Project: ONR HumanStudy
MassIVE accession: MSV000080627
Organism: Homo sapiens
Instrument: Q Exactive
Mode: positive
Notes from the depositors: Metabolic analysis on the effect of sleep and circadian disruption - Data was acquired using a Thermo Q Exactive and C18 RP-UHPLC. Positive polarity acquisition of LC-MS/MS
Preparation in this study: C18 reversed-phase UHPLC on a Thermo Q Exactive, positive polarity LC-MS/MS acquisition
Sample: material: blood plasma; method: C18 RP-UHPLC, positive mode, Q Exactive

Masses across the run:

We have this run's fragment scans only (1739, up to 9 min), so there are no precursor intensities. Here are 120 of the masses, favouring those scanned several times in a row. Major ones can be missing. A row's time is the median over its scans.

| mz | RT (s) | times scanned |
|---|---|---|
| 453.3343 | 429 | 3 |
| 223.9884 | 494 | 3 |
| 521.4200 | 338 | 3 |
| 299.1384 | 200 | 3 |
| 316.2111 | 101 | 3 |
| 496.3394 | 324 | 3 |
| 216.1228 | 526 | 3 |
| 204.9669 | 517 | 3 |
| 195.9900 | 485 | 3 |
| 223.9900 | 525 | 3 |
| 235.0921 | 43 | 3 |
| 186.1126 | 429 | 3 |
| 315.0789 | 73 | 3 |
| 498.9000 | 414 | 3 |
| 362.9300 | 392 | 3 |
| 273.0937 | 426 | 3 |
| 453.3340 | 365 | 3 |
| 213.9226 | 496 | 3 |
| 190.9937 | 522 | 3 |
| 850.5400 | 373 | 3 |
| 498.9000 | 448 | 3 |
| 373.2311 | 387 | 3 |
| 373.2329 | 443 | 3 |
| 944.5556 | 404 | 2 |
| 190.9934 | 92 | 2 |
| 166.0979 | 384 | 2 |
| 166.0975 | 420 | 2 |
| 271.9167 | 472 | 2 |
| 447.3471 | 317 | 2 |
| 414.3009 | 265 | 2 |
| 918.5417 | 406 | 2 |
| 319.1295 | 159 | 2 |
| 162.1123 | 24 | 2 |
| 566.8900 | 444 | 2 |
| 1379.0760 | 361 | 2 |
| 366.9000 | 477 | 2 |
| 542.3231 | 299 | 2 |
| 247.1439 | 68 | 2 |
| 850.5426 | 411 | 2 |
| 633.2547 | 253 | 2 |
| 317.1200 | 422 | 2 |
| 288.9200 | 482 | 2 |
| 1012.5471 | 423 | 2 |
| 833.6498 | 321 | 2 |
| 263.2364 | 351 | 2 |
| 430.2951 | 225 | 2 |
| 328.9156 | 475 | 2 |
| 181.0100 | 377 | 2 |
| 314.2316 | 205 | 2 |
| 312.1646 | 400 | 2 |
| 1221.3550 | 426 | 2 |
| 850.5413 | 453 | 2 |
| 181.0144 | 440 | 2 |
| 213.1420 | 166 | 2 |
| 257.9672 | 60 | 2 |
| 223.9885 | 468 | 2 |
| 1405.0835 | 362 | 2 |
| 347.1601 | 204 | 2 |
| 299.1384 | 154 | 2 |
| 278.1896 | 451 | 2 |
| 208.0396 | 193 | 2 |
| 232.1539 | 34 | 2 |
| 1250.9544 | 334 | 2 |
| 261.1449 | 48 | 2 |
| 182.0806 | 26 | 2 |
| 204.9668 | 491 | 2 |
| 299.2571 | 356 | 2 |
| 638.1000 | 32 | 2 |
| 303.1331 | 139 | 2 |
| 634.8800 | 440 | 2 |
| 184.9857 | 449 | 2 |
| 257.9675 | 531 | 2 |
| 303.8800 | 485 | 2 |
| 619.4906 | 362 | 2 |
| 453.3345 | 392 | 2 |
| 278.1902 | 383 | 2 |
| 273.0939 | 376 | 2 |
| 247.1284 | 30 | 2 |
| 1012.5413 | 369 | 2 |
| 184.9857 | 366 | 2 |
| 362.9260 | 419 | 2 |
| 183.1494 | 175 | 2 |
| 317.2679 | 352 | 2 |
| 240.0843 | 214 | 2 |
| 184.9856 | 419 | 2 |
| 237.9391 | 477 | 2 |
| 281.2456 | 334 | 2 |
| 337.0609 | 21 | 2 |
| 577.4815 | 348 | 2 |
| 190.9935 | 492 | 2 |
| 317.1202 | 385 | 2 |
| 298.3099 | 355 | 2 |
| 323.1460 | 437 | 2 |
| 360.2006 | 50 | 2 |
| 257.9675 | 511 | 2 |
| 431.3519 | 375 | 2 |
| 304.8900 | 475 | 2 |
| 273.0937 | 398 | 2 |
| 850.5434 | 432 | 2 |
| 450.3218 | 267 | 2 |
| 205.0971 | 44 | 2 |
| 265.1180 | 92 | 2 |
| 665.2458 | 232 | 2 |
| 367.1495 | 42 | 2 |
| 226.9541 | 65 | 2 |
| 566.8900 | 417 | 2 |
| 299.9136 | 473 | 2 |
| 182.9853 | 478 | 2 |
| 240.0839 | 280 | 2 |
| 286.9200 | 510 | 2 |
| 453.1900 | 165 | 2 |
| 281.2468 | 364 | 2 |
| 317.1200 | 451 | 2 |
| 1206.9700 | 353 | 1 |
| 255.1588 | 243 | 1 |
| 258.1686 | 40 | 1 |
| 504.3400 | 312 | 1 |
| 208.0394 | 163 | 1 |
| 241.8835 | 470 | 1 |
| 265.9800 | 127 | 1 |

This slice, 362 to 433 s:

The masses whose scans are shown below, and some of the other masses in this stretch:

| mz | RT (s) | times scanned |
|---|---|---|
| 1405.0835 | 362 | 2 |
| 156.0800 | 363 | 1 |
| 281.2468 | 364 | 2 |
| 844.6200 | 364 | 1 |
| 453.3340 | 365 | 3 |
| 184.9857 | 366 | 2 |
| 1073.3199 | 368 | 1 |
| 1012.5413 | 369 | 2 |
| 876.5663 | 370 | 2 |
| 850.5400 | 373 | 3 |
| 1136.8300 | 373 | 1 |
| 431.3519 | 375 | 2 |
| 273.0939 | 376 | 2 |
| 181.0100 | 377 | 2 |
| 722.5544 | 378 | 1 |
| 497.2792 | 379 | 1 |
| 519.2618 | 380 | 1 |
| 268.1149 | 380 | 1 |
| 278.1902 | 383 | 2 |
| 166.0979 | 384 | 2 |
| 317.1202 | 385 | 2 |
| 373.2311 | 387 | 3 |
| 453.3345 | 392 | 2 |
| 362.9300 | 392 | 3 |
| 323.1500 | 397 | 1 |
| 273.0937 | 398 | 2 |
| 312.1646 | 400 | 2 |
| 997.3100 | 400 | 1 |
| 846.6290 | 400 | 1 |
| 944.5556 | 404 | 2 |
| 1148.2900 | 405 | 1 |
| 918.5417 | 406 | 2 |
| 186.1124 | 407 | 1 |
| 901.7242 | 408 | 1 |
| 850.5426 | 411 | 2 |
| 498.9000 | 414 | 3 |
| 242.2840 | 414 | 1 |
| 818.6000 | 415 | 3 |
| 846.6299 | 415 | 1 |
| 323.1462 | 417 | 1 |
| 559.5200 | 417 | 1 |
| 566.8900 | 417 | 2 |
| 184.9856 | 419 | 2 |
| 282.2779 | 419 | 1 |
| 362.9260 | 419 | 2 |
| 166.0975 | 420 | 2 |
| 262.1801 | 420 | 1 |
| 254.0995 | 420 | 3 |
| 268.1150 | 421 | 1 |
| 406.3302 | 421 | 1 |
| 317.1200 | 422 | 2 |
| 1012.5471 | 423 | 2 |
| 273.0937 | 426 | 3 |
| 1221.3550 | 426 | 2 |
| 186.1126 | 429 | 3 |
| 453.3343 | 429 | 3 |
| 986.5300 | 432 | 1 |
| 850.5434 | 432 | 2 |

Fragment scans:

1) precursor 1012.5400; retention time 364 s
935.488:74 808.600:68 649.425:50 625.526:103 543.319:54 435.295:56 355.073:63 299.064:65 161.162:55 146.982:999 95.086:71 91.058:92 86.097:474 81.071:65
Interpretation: By mass alone: 95.086 C7H11+, 86.097 C5H12N+, 81.071 C6H9+. Possible markers: 86.097 (leucine or isoleucine immonium).

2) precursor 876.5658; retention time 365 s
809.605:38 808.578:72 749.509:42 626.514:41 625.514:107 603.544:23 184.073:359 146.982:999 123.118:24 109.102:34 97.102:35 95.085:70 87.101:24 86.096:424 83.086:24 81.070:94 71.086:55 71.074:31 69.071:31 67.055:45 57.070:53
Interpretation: By mass alone: 95.085 C7H11+, 86.096 C5H12N+, 81.070 C6H9+, 71.086 C5H11+, 57.070 C4H9+.

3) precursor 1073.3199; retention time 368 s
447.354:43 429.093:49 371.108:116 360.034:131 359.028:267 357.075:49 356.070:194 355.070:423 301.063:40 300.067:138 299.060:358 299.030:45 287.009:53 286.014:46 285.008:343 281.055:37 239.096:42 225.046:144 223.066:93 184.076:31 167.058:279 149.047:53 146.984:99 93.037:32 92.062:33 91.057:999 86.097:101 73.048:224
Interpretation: Likely siloxane background ion.

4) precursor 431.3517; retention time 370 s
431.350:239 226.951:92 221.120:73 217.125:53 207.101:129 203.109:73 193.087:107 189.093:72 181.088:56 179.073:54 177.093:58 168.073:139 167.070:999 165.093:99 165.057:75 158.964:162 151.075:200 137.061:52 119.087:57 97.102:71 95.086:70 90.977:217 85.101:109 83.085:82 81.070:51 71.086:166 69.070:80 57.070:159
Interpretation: Tentative composition C28H47O3+.
Structure candidates for C28H46O3 [M+H]+, most likely first: CC(=CCC1=C(O)C(C)=C(C)C(=O)C1=O)CCCC(C)CCCC(C)CCCC(C)C 0.14 | CC1=C(C)C2=C(CCC(C)(CCCC(C)CCCC(C)CCCC(C)C)O2)C(=O)C1=O 0.12 | other 0.74
Peak formulas, by exact mass: 57.070: C4H9+ | 69.070: C5H9+ | 71.086: C5H11+ | 81.070: C6H9+ | 83.085: C6H11+ | 85.101: C6H13+ | 95.086: C7H11+ | 97.102: C7H13+ | 151.075: C9H11O2+ | 167.070: C9H11O3+ | 193.087: C11H13O3+ | 207.101: C12H15O3+ | 431.350: C28H47O3+ (precursor)

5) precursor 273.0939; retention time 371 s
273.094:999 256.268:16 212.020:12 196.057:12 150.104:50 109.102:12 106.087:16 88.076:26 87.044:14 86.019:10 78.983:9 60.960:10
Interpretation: Tentative composition C10H18NaO7+. Another ion of the same compound would help confirm this.

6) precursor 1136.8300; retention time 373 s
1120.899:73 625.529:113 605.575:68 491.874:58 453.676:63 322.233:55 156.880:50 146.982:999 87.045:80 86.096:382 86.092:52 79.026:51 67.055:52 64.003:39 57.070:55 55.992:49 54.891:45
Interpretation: By mass alone: 87.045 C4H7O2+, 86.096 C5H12N+, 67.055 C5H7+, 57.070 C4H9+. Possible markers: 86.096 (leucine or isoleucine immonium).

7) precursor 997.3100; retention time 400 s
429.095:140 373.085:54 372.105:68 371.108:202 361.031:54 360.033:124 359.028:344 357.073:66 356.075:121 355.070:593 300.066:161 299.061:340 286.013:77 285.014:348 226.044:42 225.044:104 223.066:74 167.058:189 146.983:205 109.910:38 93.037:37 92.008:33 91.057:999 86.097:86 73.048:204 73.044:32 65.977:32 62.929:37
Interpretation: Likely siloxane background ion.

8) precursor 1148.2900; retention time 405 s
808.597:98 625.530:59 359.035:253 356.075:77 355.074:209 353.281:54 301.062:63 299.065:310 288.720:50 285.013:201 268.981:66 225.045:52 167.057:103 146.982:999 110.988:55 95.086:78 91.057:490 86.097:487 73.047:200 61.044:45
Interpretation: By mass alone: 95.086 C7H11+, 86.097 C5H12N+. Possible markers: 86.097 (leucine or isoleucine immonium).

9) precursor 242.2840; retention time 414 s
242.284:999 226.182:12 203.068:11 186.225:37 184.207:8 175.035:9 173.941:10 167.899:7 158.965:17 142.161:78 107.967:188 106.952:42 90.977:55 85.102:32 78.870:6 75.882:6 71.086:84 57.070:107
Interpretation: The ion is C16H36N+.

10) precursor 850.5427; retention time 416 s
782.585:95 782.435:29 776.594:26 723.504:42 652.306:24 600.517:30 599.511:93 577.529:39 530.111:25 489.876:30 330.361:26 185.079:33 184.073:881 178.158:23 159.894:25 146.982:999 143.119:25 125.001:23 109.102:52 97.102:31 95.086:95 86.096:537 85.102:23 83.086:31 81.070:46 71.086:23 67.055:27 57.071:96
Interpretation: By mass alone: 109.102 C8H13+, 95.086 C7H11+, 86.096 C5H12N+, 57.071 C4H9+.

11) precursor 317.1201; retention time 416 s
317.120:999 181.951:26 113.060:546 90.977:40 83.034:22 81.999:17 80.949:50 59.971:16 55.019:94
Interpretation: Tentative composition C12H22NaO8+. Another ion of the same compound would help confirm this.
Peak formulas, by exact mass: 55.019: C3H3O+ | 113.060: C6H9O2+ | 317.120: C12H22NaO8+ (precursor)

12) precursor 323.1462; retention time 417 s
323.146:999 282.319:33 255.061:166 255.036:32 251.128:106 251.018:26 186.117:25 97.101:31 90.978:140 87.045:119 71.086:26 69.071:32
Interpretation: By mass alone: 97.101 C7H13+, 87.045 C4H7O2+, 71.086 C5H11+, 69.071 C5H9+.

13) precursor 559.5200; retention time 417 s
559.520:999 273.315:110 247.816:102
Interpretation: Tentative composition C34H68N2NaO2+. Another ion of the same compound would help confirm this.

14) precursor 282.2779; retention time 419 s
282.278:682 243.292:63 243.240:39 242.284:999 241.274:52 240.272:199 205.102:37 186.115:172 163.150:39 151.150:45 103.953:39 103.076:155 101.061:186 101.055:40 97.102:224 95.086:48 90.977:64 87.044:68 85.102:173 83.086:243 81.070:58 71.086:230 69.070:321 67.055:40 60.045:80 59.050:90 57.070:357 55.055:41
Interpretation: Tentative composition C18H36NO+.
Structure candidates for C18H37NO2 [M+H-H2O]+, most likely first: N-[(2S,3R)-3-hydroxyhexadecan-2-yl]acetamide, CCCCCCCCCCCCCC(O)C(C)NC(C)=O 0.16 | N-(16-hydroxyhexadecyl)acetamide, CC(=O)NCCCCCCCCCCCCCCCCO 0.05 | N-(1-hydroxyhexadecan-2-yl)acetamide, CCCCCCCCCCCCCCC(CO)NC(C)=O 0.03 | other 0.76
Peak formulas, by exact mass: 55.055: C4H7+ | 57.070: C4H9+ | 59.050: C3H7O+ | 60.045: C2H6NO+ | 69.070: C5H9+ | 71.086: C5H11+ | 81.070: C6H9+ | 83.086: C6H11+ | 85.102: C6H13+ | 95.086: C7H11+ | 97.102: C7H13+ | 282.278: C18H36NO+ (precursor)

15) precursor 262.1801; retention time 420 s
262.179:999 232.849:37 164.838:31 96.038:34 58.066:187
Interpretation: Tentative composition C16H24NO2+.
Peak formulas, by exact mass: 58.066: C3H8N+ | 262.179: C16H24NO2+ (precursor)

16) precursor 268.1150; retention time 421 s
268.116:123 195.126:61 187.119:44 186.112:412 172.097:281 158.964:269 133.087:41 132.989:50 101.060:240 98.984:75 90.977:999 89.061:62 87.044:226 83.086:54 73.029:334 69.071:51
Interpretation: By mass alone: 89.061 C4H9O2+, 87.044 C4H7O2+, 83.086 C6H11+, 73.029 C3H5O2+, 69.071 C5H9+.

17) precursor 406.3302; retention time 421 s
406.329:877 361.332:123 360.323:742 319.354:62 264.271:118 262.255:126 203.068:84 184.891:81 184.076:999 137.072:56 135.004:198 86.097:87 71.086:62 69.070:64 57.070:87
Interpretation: By mass alone: 86.097 C5H12N+, 71.086 C5H11+, 69.070 C5H9+, 57.070 C4H9+.

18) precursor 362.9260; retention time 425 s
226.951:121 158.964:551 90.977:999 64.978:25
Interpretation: Likely salt cluster ion.

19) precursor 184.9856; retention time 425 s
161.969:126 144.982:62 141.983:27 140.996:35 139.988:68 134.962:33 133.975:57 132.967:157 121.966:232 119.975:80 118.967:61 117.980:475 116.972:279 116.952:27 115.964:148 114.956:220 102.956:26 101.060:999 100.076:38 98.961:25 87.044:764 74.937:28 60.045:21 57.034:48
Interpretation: Likely inorganic or metal-containing ion.

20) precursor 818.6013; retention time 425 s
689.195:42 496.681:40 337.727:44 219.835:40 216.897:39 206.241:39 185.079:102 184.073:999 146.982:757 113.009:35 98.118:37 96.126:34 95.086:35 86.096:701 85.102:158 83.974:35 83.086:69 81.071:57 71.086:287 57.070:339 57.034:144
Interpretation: By mass alone: 86.096 C5H12N+, 85.102 C6H13+, 83.086 C6H11+, 81.071 C6H9+, 71.086 C5H11+, 57.070 C4H9+, 57.034 C3H5O+.

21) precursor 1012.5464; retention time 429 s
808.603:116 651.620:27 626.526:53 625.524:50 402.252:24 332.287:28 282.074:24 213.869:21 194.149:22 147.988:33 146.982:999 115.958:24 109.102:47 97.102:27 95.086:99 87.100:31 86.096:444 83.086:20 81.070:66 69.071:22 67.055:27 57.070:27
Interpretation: By mass alone: 95.086 C7H11+, 86.096 C5H12N+, 81.070 C6H9+. Possible markers: 86.096 (leucine or isoleucine immonium).

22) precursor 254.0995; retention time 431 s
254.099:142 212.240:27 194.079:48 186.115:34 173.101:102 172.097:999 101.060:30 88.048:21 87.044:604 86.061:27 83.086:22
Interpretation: [M+Na]+ of C10H17NO5; best candidate, uncertain: 2-[acetyl(2-acetyloxyethyl)amino]ethyl acetate, CC(=O)OCCN(CCOC(C)=O)C(C)=O. Class: Carboxylic acids and derivatives.
Structure candidates for C10H17NO5 [M+Na]+, most likely first: 2-[acetyl(2-acetyloxyethyl)amino]ethyl acetate, CC(=O)OCCN(CCOC(C)=O)C(C)=O 0.65 | other 0.35
Peak formulas, by exact mass: 87.044: C4H7O2+ | 172.097: C8H14NO3+ (loss of C2H3NaO2) | 194.079: C8H13NNaO3+ (loss of C2H4O2) | 254.099: C10H17NNaO5+ (precursor)

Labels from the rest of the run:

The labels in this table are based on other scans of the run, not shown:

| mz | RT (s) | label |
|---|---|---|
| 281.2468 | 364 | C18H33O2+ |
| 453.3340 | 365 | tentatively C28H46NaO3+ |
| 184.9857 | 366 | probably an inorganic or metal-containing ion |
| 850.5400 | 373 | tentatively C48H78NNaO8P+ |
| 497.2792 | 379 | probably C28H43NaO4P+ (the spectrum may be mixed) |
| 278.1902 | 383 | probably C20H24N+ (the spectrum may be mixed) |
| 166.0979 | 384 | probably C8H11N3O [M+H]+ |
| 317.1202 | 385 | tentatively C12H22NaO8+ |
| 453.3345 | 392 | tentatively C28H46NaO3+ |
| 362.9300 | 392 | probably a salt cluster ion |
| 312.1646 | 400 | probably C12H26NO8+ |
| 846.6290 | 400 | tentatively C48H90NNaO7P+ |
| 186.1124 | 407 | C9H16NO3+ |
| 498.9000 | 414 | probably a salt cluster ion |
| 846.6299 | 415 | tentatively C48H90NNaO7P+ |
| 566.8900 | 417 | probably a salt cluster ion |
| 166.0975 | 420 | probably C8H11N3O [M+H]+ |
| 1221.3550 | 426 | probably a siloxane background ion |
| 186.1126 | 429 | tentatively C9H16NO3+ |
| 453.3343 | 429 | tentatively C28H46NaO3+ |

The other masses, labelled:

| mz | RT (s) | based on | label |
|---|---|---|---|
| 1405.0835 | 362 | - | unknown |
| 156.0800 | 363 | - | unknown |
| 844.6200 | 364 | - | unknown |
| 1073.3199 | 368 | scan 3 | probably a siloxane background ion |
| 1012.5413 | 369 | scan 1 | unknown |
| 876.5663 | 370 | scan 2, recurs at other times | unknown (perhaps background, or a peak's tail) |
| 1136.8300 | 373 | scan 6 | unknown |
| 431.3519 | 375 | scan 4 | tentatively C28H47O3+ |
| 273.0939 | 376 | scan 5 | tentatively C10H18NaO7+ |
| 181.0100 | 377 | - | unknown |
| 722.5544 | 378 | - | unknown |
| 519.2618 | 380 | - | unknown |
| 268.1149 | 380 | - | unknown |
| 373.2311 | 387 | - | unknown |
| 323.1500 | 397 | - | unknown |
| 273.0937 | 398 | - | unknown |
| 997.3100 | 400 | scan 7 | probably a siloxane background ion |
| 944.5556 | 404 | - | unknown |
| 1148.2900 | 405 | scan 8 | unknown |
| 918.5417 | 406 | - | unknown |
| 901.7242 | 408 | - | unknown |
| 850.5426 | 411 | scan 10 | unknown |
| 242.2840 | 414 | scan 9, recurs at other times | probably C16H36N+ (perhaps background, or a peak's tail) |
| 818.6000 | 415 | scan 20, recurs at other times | unknown (perhaps background, or a peak's tail) |
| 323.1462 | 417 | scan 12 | unknown |
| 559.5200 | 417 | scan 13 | tentatively C34H68N2NaO2+ |
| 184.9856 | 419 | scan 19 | probably an inorganic or metal-containing ion |
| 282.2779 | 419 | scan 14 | tentatively C18H36NO+ |
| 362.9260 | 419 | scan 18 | probably a salt cluster ion |
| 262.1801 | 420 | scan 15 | tentatively C16H24NO2+ |
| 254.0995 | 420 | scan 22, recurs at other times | tentatively 2-[acetyl(2-acetyloxyethyl)amino]ethyl acetate, C10H17NO5 [M+Na]+, usually a lab contaminant (perhaps background, or a peak's tail) |
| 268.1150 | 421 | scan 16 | unknown |
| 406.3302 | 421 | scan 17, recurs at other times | unknown (perhaps background, or a peak's tail) |
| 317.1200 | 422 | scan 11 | tentatively C12H22NaO8+ |
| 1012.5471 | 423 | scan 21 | unknown |
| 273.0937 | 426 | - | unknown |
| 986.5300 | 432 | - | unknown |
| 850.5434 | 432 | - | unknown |